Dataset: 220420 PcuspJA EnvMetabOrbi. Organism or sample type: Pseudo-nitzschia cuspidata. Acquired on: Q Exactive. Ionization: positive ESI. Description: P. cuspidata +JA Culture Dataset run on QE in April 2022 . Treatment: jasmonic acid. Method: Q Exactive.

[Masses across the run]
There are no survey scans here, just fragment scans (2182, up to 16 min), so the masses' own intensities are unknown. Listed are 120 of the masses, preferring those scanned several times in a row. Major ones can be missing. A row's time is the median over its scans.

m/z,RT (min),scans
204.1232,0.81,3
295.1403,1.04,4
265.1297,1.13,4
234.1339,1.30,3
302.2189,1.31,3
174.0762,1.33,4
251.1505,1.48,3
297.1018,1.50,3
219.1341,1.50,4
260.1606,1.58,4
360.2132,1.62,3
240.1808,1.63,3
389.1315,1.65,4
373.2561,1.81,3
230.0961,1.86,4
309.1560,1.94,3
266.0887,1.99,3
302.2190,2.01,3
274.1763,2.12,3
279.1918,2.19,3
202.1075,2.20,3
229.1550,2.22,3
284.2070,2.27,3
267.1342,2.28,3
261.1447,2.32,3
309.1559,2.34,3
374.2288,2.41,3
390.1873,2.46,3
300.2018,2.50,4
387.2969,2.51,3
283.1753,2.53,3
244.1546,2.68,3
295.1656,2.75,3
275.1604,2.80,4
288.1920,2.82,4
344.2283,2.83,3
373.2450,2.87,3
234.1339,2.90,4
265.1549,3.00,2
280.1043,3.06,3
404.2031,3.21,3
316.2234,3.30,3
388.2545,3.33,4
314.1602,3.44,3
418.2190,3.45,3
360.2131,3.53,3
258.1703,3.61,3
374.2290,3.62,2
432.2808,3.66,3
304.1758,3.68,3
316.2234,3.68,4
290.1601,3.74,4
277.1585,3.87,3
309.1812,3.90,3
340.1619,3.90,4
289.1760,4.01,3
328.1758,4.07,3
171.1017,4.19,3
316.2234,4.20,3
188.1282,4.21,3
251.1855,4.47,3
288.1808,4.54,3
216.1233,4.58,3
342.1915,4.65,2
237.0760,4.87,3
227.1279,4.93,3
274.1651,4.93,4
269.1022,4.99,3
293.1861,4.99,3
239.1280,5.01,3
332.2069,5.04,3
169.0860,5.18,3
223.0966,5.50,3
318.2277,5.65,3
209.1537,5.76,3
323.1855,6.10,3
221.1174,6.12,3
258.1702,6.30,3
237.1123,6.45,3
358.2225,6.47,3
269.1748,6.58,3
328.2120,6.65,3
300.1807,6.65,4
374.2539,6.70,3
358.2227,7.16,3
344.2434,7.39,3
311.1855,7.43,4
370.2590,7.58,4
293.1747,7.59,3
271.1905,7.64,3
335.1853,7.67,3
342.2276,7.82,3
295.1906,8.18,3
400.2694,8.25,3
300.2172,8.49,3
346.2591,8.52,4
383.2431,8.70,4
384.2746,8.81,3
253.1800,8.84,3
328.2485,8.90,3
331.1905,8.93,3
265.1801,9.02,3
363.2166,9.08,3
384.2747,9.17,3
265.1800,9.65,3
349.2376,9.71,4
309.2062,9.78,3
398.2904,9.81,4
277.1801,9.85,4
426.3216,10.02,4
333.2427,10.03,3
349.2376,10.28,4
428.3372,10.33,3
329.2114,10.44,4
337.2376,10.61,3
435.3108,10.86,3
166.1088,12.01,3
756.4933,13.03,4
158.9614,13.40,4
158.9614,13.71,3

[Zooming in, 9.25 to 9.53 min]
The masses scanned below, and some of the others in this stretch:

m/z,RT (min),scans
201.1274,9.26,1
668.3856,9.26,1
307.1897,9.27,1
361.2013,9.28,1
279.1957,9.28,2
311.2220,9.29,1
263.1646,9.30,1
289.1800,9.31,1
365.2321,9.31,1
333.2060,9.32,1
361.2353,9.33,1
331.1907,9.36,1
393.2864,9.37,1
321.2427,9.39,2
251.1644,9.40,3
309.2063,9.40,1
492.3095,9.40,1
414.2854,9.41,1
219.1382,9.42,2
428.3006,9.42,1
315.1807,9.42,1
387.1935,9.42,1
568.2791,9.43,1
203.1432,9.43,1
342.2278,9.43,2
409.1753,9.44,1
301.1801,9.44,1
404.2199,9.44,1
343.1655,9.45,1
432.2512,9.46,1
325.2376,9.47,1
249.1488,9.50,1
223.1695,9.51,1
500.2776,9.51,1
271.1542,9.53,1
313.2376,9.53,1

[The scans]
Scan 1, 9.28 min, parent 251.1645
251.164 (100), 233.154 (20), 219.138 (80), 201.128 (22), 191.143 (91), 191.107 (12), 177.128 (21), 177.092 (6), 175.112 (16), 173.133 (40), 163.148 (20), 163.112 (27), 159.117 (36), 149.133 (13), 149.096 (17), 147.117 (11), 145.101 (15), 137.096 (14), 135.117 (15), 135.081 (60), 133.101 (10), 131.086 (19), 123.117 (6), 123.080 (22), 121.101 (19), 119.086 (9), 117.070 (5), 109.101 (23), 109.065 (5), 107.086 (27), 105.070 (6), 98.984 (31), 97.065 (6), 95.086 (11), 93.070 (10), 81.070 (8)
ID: C15H23O3+; most likely C15H22O3 as [M+H]+. No structure assigned. Estimated probability 0.96.
Annotated peaks: 251.164 precursor | 233.154 C15H21O2+ (H2O lost) | 219.138 C14H19O2+ (CH4O lost) | 201.128 C14H17O+ | 191.143 C13H19O+ (C2H4O2 lost) | 191.107 C12H15O2+ (C3H8O lost) | 177.128 C12H17O+ (C3H6O2 lost) | 177.092 C11H13O2+ (C4H10O lost) | 175.112 C12H15O+ (C3H8O2 lost) | 173.133 C13H17+ (C2H6O3 lost) | 163.148 C12H19+ (C3H4O3 lost) | 163.112 C11H15O+ (C4H8O2 lost) | 159.117 C12H15+ (C3H8O3 lost) | 149.133 C11H17+ | 149.096 C10H13O+ | 147.117 C11H15+ | 145.101 C11H13+ | 135.117 C10H15+ | 135.081 C9H11O+ | 131.086 C10H11+ | 123.117 C9H15+ | 119.086 C9H11+ | 117.070 C9H9+ | 109.101 C8H13+ | 109.065 C7H9O+ | 107.086 C8H11+ | 105.070 C8H9+ | 97.065 C6H9O+ | 95.086 C7H11+ | 93.070 C7H9+ | 81.070 C6H9+

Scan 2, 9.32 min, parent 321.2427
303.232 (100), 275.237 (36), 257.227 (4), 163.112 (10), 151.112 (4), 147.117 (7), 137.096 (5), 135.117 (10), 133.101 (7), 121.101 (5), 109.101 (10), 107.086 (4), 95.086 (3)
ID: C20H33O3+; most likely C20H32O3 as [M+H]+. No structure assigned. Estimated probability 0.90.
Annotated peaks: 303.232 C20H31O2+ (H2O lost) | 275.237 C19H31O+ (CH2O2 lost) | 163.112 C11H15O+ | 151.112 C10H15O+ | 147.117 C11H15+ | 135.117 C10H15+ | 109.101 C8H13+ | 107.086 C8H11+
Structure candidates for C20H32O3 [M+H]+, most likely first: 0.44 12,15-Epoxy-13,14-dimethyloctadeca-12,14,16-trienoic acid, CC=Cc1oc(CCCCCCCCCCC(=O)O)c(C)c1C | 0.06 6-Oxocativic acid, CC1=CC(=O)C2C(C)(C)CCCC2(C)C1CCC(C)CC(=O)O | 0.50 other

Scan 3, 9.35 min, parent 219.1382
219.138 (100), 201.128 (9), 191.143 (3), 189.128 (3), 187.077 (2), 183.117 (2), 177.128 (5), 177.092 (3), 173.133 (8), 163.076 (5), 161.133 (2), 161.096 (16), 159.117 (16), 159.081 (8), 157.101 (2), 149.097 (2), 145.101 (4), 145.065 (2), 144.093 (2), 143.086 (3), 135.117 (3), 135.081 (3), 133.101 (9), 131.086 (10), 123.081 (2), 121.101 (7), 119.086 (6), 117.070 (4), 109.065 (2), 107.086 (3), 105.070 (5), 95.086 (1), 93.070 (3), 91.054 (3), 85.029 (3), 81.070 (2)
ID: Ion formula C14H19O2+; adduct and structure open. Estimated probability 1.00.
Annotated peaks: 219.138 precursor | 201.128 C14H17O+ (H2O lost) | 191.143 C13H19O+ (CO lost) | 189.128 C13H17O+ (CH2O lost) | 183.117 C14H15+ (2 H2O lost) | 177.128 C12H17O+ (C2H2O lost) | 177.092 C11H13O2+ (C3H6 lost) | 173.133 C13H17+ (CH2O2 lost) | 163.076 C10H11O2+ (C4H8 lost) | 161.133 C12H17+ (C2H2O2 lost) | 161.096 C11H13O+ (C3H6O lost) | 159.117 C12H15+ (C2H4O2 lost) | 159.081 C11H11O+ (C3H8O lost) | 157.101 C12H13+ (C2H6O2 lost) | 149.097 C10H13O+ (C4H6O lost) | 145.101 C11H13+ (C3H6O2 lost) | 145.065 C10H9O+ (C4H10O lost) | 144.093 C11H12+• | 143.086 C11H11+ (C3H8O2 lost) | 135.117 C10H15+ (C4H4O2 lost) | 135.081 C9H11O+ (C5H8O lost) | 131.086 C10H11+ (C4H8O2 lost) | 119.086 C9H11+ | 117.070 C9H9+ | 109.065 C7H9O+ | 107.086 C8H11+ | 105.070 C8H9+ | 95.086 C7H11+ | 93.070 C7H9+ | 91.054 C7H7+ | 85.029 C4H5O2+ | 81.070 C6H9+

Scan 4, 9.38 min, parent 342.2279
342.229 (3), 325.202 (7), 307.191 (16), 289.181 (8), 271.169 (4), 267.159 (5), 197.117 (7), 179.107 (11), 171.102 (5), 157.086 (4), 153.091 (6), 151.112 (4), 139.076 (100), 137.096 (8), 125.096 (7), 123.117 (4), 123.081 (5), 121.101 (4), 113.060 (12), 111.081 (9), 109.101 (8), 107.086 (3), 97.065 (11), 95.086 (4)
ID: Ion formula C18H32NO5+; adduct and structure open. Estimated probability 1.00.
Annotated peaks: 342.229 precursor | 325.202 C18H29O5+ (NH3 lost) | 307.191 C18H27O4+ (H2O + NH3 lost) | 289.181 C18H25O3+ (2 H2O + NH3 lost) | 267.159 C15H23O4+ (C3H9NO lost) | 197.117 C11H17O3+ | 179.107 C11H15O2+ | 171.102 C9H15O3+ | 153.091 C9H13O2+ | 151.112 C10H15O+ | 139.076 C8H11O2+ | 125.096 C8H13O+ | 113.060 C6H9O2+ | 111.081 C7H11O+ | 109.101 C8H13+ | 97.065 C6H9O+

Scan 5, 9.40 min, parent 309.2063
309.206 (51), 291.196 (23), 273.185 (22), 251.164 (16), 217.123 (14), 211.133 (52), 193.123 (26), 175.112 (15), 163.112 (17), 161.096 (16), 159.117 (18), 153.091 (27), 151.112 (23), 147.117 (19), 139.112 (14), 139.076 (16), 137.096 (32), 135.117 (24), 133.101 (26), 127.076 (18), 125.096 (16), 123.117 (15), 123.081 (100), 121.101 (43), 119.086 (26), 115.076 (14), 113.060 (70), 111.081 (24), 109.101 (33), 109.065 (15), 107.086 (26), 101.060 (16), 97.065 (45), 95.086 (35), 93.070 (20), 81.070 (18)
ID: Ion formula C18H29O4+; adduct and structure open. Estimated probability 0.98.
Annotated peaks: 309.206 precursor | 291.196 C18H27O3+ (H2O lost) | 273.185 C18H25O2+ (2 H2O lost) | 251.164 C15H23O3+ (C3H6O lost) | 211.133 C12H19O3+ (C6H10O lost) | 193.123 C12H17O2+ | 175.112 C12H15O+ | 163.112 C11H15O+ | 161.096 C11H13O+ | 159.117 C12H15+ | 153.091 C9H13O2+ | 151.112 C10H15O+ | 147.117 C11H15+ | 139.112 C9H15O+ | 139.076 C8H11O2+ | 135.117 C10H15+ | 127.076 C7H11O2+ | 125.096 C8H13O+ | 123.117 C9H15+ | 119.086 C9H11+ | 115.076 C6H11O2+ | 113.060 C6H9O2+ | 111.081 C7H11O+ | 109.101 C8H13+ | 109.065 C7H9O+ | 107.086 C8H11+ | 101.060 C5H9O2+ | 97.065 C6H9O+ | 95.086 C7H11+ | 93.070 C7H9+ | 81.070 C6H9+

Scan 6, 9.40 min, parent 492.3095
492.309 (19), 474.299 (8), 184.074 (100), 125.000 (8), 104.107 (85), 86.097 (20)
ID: Lipid: LPC 16:2 (C24H46NO7P, [M+H]+).
Annotated peaks: 492.309 precursor | 474.299 C24H45NO6P+ (H2O lost) | 184.074 C5H15NO4P+ | 125.000 C2H6O4P+ | 104.107 C5H14NO+ | 86.097 C5H12N+

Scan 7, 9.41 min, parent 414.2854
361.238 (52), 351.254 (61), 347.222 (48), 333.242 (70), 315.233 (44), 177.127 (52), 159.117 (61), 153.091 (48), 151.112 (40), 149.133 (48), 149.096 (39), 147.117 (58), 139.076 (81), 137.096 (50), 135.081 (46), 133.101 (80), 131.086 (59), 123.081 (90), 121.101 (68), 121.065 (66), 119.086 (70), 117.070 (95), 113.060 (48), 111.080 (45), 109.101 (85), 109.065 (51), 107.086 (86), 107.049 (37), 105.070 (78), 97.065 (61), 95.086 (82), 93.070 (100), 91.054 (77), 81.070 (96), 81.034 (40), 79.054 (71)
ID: Ion formula C22H40NO6+; adduct and structure open. Estimated probability 1.00.
Annotated peaks: 361.238 C22H33O4+ (2 H2O + NH3 lost) | 351.254 C21H35O4+ (CH5NO2 lost) | 347.222 C21H31O4+ | 333.242 C21H33O3+ | 315.233 C21H31O2+ | 177.127 C12H17O+ | 159.117 C12H15+ | 153.091 C9H13O2+ | 151.112 C10H15O+ | 149.133 C11H17+ | 149.096 C10H13O+ | 147.117 C11H15+ | 139.076 C8H11O2+ | 135.081 C9H11O+ | 131.086 C10H11+ | 121.065 C8H9O+ | 119.086 C9H11+ | 117.070 C9H9+ | 113.060 C6H9O2+ | 111.080 C7H11O+ | 109.101 C8H13+ | 109.065 C7H9O+ | 107.086 C8H11+ | 107.049 C7H7O+ | 105.070 C8H9+ | 97.065 C6H9O+ | 95.086 C7H11+ | 93.070 C7H9+ | 91.054 C7H7+ | 81.070 C6H9+ | 81.034 C5H5O+ | 79.054 C6H7+

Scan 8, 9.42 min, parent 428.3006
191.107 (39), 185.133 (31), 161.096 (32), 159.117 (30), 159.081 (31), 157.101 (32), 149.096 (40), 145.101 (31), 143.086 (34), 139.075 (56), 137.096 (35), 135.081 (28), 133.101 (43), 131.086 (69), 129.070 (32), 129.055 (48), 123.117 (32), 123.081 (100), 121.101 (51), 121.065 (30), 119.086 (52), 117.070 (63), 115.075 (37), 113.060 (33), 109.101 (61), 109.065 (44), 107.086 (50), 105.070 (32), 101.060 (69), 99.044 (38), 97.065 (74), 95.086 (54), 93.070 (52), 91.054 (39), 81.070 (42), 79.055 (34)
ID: C23H42NO6+; most likely C23H38O6 as [M+NH4]+. No structure assigned. Estimated probability 0.89.
Annotated peaks: 191.107 C12H15O2+ | 185.133 C14H17+ | 161.096 C11H13O+ | 159.117 C12H15+ | 159.081 C11H11O+ | 157.101 C12H13+ | 149.096 C10H13O+ | 145.101 C11H13+ | 143.086 C11H11+ | 139.075 C8H11O2+ | 135.081 C9H11O+ | 131.086 C10H11+ | 129.070 C10H9+ | 129.055 C6H9O3+ | 123.117 C9H15+ | 121.065 C8H9O+ | 119.086 C9H11+ | 117.070 C9H9+ | 115.075 C6H11O2+ | 113.060 C6H9O2+ | 109.101 C8H13+ | 109.065 C7H9O+ | 107.086 C8H11+ | 105.070 C8H9+ | 101.060 C5H9O2+ | 99.044 C5H7O2+ | 97.065 C6H9O+ | 95.086 C7H11+ | 93.070 C7H9+ | 91.054 C7H7+ | 81.070 C6H9+ | 79.055 C6H7+

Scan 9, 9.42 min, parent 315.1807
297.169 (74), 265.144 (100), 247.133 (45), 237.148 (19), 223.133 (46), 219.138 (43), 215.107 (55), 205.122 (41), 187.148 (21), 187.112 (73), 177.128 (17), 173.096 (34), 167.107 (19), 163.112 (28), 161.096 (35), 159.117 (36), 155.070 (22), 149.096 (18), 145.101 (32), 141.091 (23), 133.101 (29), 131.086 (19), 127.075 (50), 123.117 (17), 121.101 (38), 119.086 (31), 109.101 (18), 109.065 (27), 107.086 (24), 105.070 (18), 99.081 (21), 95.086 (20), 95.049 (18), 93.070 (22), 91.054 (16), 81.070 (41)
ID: C16H27O6+; most likely C16H26O6 as [M+H]+. No structure assigned. Estimated probability 0.91.
Annotated peaks: 265.144 C15H21O4+ | 247.133 C15H19O3+ | 223.133 C13H19O3+ (C3H8O3 lost) | 219.138 C14H19O2+ | 215.107 C14H15O2+ | 205.122 C13H17O2+ | 187.148 C14H19+ | 187.112 C13H15O+ | 177.128 C12H17O+ | 173.096 C12H13O+ | 167.107 C10H15O2+ | 163.112 C11H15O+ | 161.096 C11H13O+ | 159.117 C12H15+ | 155.070 C8H11O3+ | 149.096 C10H13O+ | 145.101 C11H13+ | 141.091 C8H13O2+ | 131.086 C10H11+ | 127.075 C7H11O2+ | 123.117 C9H15+ | 119.086 C9H11+ | 109.101 C8H13+ | 109.065 C7H9O+ | 107.086 C8H11+ | 105.070 C8H9+ | 99.081 C6H11O+ | 95.086 C7H11+ | 95.049 C6H7O+ | 93.070 C7H9+ | 91.054 C7H7+ | 81.070 C6H9+

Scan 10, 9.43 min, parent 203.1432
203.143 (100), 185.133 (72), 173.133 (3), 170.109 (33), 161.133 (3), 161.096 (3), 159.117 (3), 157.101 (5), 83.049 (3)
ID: Ion formula C14H19O+; adduct and structure open. Estimated probability 1.00.
Annotated peaks: 203.143 precursor | 185.133 C14H17+ (H2O lost) | 173.133 C13H17+ (CH2O lost) | 170.109 C13H14+• | 161.096 C11H13O+ (C3H6 lost) | 159.117 C12H15+ (C2H4O lost) | 157.101 C12H13+ (C2H6O lost)

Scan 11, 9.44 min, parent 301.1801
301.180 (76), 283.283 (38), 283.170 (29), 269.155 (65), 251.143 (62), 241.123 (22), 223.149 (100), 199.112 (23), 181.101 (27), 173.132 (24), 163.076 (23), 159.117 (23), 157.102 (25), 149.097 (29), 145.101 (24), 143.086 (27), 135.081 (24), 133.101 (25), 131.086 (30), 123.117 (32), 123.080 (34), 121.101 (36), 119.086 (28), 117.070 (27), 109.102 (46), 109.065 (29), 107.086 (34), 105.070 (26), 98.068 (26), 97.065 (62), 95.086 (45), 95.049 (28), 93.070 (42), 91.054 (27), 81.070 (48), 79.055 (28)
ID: Ion formula C19H25O3+; adduct and structure open. Estimated probability 1.00.
Annotated peaks: 301.180 precursor | 283.170 C19H23O2+ (H2O lost) | 269.155 C18H21O2+ (CH4O lost) | 251.143 C18H19O+ | 241.123 C16H17O2+ (C3H8O lost) | 223.149 C17H19+ (C2H6O3 lost) | 199.112 C14H15O+ | 181.101 C14H13+ | 173.132 C13H17+ | 163.076 C10H11O2+ | 159.117 C12H15+ | 157.102 C12H13+ | 149.097 C10H13O+ | 145.101 C11H13+ | 143.086 C11H11+ | 135.081 C9H11O+ | 131.086 C10H11+ | 123.117 C9H15+ | 119.086 C9H11+ | 117.070 C9H9+ | 109.102 C8H13+ | 109.065 C7H9O+ | 107.086 C8H11+ | 105.070 C8H9+ | 97.065 C6H9O+ | 95.086 C7H11+ | 95.049 C6H7O+ | 93.070 C7H9+ | 91.054 C7H7+ | 81.070 C6H9+ | 79.055 C6H7+

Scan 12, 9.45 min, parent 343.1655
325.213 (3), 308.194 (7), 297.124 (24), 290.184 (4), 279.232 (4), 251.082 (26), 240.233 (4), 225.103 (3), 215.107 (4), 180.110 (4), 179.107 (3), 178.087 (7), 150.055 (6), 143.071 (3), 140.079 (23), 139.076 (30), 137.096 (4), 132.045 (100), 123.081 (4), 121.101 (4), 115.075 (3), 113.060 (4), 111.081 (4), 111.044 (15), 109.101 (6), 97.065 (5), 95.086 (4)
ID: C19H23N2O4+; most likely C19H22N2O4 as [M+H]+. No structure assigned. Estimated probability 0.92. Likely class: Benzene and substituted derivatives.
Annotated peaks: 297.124 C17H17N2O3+ (C2H6O lost) | 178.087 C10H12NO2+ | 150.055 C8H8NO2+ | 139.076 C8H11O2+ | 132.045 C8H6NO+ | 113.060 C6H9O2+ | 111.044 C6H7O2+ | 109.101 C8H13+ | 97.065 C6H9O+ | 95.086 C7H11+
Structure candidates for C19H22N2O4 [M+H]+, most likely first: 0.08 CCOC(=O)Nc1ccccc1Cc1ccccc1NC(=O)OCC | 0.07 CCOC(=O)Nc1ccc(Cc2ccc(NC(=O)OCC)cc2)cc1 | 0.85 other

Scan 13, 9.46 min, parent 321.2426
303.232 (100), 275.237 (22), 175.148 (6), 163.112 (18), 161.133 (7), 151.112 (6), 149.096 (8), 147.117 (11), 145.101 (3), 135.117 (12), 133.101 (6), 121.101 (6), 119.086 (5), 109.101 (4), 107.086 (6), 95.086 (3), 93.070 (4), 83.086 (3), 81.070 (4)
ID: C20H33O3+; most likely C20H32O3 as [M+H]+. No structure assigned. Estimated probability 0.90.
Annotated peaks: 303.232 C20H31O2+ (H2O lost) | 275.237 C19H31O+ (CH2O2 lost) | 175.148 C13H19+ | 163.112 C11H15O+ | 161.133 C12H17+ | 151.112 C10H15O+ | 149.096 C10H13O+ | 147.117 C11H15+ | 135.117 C10H15+ | 119.086 C9H11+ | 107.086 C8H11+
Structure candidates for C20H32O3 [M+H]+, most likely first: 0.44 12,15-Epoxy-13,14-dimethyloctadeca-12,14,16-trienoic acid, CC=Cc1oc(CCCCCCCCCCC(=O)O)c(C)c1C | 0.06 6-Oxocativic acid, CC1=CC(=O)C2C(C)(C)CCCC2(C)C1CCC(C)CC(=O)O | 0.50 other

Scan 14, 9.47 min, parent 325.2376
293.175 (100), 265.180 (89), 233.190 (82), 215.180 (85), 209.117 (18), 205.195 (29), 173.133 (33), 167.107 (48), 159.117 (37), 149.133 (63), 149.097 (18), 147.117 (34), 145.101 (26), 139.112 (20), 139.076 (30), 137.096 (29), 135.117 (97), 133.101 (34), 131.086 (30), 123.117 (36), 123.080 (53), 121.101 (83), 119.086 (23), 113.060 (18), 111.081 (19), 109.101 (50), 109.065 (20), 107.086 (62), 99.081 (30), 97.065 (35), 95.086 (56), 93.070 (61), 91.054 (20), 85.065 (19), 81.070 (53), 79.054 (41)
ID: Ion formula C19H33O4+; adduct and structure open. Estimated probability 1.00.
Annotated peaks: 265.180 C16H25O3+ (C3H8O lost) | 233.190 C16H25O+ (C3H8O3 lost) | 215.180 C16H23+ | 209.117 C12H17O3+ | 205.195 C15H25+ | 173.133 C13H17+ | 167.107 C10H15O2+ | 159.117 C12H15+ | 149.133 C11H17+ | 149.097 C10H13O+ | 147.117 C11H15+ | 145.101 C11H13+ | 139.112 C9H15O+ | 139.076 C8H11O2+ | 135.117 C10H15+ | 131.086 C10H11+ | 123.117 C9H15+ | 119.086 C9H11+ | 113.060 C6H9O2+ | 111.081 C7H11O+ | 109.101 C8H13+ | 109.065 C7H9O+ | 107.086 C8H11+ | 99.081 C6H11O+ | 97.065 C6H9O+ | 95.086 C7H11+ | 93.070 C7H9+ | 91.054 C7H7+ | 85.065 C5H9O+ | 81.070 C6H9+ | 79.054 C6H7+

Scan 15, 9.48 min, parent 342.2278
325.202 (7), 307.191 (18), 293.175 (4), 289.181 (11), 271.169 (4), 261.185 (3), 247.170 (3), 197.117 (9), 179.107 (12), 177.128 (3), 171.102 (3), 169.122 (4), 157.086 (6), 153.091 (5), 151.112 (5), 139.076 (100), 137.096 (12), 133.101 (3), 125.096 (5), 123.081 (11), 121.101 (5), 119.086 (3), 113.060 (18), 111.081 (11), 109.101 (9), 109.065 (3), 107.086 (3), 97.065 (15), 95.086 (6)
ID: Ion formula C18H32NO5+; adduct and structure open. Estimated probability 1.00.
Annotated peaks: 325.202 C18H29O5+ (NH3 lost) | 307.191 C18H27O4+ (H2O + NH3 lost) | 289.181 C18H25O3+ (2 H2O + NH3 lost) | 271.169 C18H23O2+ | 197.117 C11H17O3+ | 179.107 C11H15O2+ | 157.086 C8H13O3+ | 153.091 C9H13O2+ | 151.112 C10H15O+ | 139.076 C8H11O2+ | 125.096 C8H13O+ | 113.060 C6H9O2+ | 111.081 C7H11O+ | 109.101 C8H13+ | 97.065 C6H9O+ | 95.086 C7H11+

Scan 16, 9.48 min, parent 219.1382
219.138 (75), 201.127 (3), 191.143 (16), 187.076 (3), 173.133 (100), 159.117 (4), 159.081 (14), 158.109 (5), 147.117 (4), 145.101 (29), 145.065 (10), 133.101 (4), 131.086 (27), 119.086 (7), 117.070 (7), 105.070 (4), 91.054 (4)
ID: Ion formula C14H19O2+; adduct and structure open. Estimated probability 1.00.
Annotated peaks: 219.138 precursor | 191.143 C13H19O+ (CO lost) | 173.133 C13H17+ (CH2O2 lost) | 159.117 C12H15+ (C2H4O2 lost) | 159.081 C11H11O+ (C3H8O lost) | 147.117 C11H15+ (C3H4O2 lost) | 145.101 C11H13+ (C3H6O2 lost) | 145.065 C10H9O+ (C4H10O lost) | 131.086 C10H11+ (C4H8O2 lost) | 119.086 C9H11+ | 117.070 C9H9+ | 105.070 C8H9+

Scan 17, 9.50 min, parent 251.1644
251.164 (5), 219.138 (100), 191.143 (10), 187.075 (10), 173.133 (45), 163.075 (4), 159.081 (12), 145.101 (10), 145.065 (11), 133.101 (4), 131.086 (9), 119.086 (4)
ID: C15H23O3+; most likely C15H22O3 as [M+H]+. No structure assigned. Estimated probability 0.94.
Annotated peaks: 251.164 precursor | 219.138 C14H19O2+ (CH4O lost) | 191.143 C13H19O+ (C2H4O2 lost) | 173.133 C13H17+ (C2H6O3 lost) | 145.101 C11H13+ | 131.086 C10H11+
Structure candidates for C15H22O3 [M+H]+, most likely first: 0.06 C=C1C2CCC(C)(C)C1CCC(=O)C2C(=O)OC | 0.04 3-(2-adamantyl)-2-(methoxymethyl)prop-2-enoic acid, COCC(=CC1C2CC3CC(C2)CC1C3)C(=O)O | 0.90 other

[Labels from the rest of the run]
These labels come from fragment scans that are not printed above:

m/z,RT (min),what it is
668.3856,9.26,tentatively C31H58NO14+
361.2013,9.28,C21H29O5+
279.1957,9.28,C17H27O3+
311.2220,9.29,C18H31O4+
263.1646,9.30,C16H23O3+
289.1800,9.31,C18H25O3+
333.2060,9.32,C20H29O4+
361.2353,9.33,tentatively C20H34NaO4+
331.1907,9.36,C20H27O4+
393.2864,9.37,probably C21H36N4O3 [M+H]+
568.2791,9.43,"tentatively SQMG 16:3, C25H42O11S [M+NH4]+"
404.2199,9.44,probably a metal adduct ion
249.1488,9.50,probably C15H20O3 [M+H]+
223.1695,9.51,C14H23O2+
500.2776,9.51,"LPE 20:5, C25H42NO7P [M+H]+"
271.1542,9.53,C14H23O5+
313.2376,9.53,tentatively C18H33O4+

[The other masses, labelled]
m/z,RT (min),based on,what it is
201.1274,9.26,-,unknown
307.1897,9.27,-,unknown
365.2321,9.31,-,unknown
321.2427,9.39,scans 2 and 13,probably C20H32O3 [M+H]+
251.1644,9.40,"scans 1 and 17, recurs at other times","probably C15H22O3 [M+H]+ (perhaps background, or a peak's tail)"
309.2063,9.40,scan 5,C18H29O4+
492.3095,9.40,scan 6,"LPC 16:2, C24H46NO7P [M+H]+"
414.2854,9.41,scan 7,C22H40NO6+
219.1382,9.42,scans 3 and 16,C14H19O2+
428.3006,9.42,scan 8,probably C23H38O6 [M+NH4]+
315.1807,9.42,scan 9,probably C16H26O6 [M+H]+
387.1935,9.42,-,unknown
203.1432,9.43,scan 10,C14H19O+
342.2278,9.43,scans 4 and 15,C18H32NO5+
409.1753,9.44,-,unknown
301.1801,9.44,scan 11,C19H25O3+
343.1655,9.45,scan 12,probably C19H22N2O4 [M+H]+
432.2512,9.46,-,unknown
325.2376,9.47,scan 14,C19H33O4+